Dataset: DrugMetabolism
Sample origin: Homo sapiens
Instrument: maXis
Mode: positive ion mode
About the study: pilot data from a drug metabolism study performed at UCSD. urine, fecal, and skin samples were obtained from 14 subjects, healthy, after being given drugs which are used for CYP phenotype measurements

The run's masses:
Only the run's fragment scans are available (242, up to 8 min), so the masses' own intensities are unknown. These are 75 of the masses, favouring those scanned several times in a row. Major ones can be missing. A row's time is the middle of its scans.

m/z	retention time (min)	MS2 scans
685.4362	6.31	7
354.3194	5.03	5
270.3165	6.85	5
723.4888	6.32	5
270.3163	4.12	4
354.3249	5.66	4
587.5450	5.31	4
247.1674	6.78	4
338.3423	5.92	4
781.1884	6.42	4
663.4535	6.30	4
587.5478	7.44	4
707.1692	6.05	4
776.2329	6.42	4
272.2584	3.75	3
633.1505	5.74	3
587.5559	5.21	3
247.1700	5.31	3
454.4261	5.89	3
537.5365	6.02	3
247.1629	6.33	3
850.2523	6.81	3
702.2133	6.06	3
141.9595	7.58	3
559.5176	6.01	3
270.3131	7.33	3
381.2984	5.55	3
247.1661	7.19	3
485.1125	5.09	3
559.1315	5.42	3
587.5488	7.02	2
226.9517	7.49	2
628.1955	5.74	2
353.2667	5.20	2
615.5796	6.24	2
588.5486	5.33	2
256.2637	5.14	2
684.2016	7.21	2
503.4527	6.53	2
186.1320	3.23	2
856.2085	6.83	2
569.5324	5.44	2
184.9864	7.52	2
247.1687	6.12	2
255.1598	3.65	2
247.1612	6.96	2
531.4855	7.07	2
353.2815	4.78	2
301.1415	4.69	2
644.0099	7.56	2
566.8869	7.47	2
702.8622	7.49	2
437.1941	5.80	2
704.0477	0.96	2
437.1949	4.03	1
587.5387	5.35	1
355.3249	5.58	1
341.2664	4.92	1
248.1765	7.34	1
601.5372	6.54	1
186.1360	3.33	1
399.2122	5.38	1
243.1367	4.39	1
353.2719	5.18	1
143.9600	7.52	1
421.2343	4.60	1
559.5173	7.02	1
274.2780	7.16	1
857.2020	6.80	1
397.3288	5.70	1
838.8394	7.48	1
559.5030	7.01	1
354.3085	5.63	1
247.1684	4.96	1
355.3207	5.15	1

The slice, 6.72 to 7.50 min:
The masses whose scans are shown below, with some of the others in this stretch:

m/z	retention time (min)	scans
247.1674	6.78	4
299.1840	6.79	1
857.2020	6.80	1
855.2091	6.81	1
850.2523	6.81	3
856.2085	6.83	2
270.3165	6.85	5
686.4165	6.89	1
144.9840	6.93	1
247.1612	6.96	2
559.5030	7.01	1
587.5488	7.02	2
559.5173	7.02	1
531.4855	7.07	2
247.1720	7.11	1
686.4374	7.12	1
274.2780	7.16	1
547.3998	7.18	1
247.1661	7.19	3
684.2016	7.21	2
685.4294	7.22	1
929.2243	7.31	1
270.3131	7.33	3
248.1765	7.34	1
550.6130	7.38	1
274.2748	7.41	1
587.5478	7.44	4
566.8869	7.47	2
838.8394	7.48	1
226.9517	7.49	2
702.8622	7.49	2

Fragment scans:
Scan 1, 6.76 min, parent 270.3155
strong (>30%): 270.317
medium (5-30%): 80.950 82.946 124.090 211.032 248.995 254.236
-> Ion formula probably C18H40N+.

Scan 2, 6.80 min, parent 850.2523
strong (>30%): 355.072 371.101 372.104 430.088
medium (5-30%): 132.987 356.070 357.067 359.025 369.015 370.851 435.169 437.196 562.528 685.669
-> Reads as siloxane background ion. This scan alone may not settle the call. (p = 0.93)

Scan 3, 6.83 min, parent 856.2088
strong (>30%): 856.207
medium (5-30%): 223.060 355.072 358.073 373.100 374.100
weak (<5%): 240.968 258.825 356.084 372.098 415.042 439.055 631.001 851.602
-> Ion formula probably C42H40NaO18+. The selected precursor is its M+1 isotope peak. (p = 0.63)

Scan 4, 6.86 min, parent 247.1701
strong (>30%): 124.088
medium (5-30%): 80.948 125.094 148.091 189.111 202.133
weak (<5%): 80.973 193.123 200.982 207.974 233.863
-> Ion formula probably C16H23O2+. (p = 0.54).
Peak assignments: m/z 193.123 C12H17O2+ loss of C4H6

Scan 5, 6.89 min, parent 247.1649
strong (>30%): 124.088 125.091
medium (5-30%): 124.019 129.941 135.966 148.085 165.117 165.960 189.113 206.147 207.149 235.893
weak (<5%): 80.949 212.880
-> Ion formula probably C12H19N6+. This scan alone may not settle the call. (p = 0.90).
Peak assignments: m/z 189.113 C10H13N4+ loss of C2H6N2; m/z 148.085 C8H10N3+ loss of C4H9N3; m/z 124.088 C6H10N3+ loss of C6H9N3

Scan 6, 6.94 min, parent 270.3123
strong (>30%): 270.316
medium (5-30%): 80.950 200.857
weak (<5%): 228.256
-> Composition C18H40N+; not identified further. This scan alone may not settle the call.

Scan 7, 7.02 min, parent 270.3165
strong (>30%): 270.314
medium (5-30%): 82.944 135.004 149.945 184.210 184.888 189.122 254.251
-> Ion formula probably C18H40N+. This scan alone may not settle the call.

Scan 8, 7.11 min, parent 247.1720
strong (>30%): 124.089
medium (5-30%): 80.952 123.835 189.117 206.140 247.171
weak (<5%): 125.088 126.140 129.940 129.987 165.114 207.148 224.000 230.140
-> The ion at 124.089 would be the monomer if this is a proton-bound dimer. Tentative formulas, best first: C13H27O2S+, score 0.29.

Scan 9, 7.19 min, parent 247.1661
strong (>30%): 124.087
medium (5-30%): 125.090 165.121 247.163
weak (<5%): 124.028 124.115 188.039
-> Ion formula probably C12H19N6+. This scan alone may not settle the call. (p = 0.90).
Peak assignments: m/z 247.163 C12H19N6+ (precursor); m/z 124.087 C6H10N3+ loss of C6H9N3

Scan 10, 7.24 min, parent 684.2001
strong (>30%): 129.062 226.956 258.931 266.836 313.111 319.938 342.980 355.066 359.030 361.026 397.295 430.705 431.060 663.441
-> Reads as siloxane background ion. This scan alone may not settle the call. (p = 0.93)

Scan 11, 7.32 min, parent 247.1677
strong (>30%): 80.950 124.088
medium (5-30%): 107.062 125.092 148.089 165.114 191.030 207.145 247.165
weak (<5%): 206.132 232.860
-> Ion formula probably C12H19N6+. This scan alone may not settle the call.

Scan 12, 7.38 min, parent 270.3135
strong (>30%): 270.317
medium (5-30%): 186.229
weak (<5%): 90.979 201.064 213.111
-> Ion formula probably C18H40N+. This scan alone may not settle the call.

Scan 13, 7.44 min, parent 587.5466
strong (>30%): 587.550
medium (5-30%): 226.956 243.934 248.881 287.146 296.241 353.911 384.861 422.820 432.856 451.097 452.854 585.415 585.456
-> Composition C36H72N2NaO2+; not identified further. Another ion of the same compound would help confirm this.

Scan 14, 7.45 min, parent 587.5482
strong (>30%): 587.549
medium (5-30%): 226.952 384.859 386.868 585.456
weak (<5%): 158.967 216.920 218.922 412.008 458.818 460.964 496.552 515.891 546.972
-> Composition C36H72N2NaO2+; not identified further. Another ion of the same compound would help confirm this.

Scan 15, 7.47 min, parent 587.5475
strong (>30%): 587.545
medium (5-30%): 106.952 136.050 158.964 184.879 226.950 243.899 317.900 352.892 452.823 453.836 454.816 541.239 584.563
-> Composition C36H72N2NaO2+; not identified further. Another ion of the same compound would help confirm this.

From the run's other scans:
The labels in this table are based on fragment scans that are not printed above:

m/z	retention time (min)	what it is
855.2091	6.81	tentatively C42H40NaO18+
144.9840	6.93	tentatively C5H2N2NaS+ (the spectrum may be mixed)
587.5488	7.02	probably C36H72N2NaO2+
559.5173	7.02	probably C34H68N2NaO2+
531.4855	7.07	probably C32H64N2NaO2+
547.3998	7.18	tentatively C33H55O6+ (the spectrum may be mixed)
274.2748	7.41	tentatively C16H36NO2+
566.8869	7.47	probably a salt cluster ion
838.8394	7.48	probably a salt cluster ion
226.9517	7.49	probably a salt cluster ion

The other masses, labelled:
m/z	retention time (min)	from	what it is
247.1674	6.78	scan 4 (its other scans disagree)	tentatively C16H23O2+
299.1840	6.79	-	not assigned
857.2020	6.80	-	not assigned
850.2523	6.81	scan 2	probably a siloxane background ion
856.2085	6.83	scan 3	perhaps an isotope peak of C42H40NaO18+
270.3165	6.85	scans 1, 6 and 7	tentatively C18H40N+
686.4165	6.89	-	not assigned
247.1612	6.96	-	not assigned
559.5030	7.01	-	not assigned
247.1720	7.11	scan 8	not assigned
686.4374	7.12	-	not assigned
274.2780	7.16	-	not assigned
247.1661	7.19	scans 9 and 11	tentatively C12H19N6+
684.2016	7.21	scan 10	probably a siloxane background ion
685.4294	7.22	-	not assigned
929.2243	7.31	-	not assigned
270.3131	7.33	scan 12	tentatively C18H40N+
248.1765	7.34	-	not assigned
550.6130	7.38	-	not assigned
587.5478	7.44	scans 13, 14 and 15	probably C36H72N2NaO2+
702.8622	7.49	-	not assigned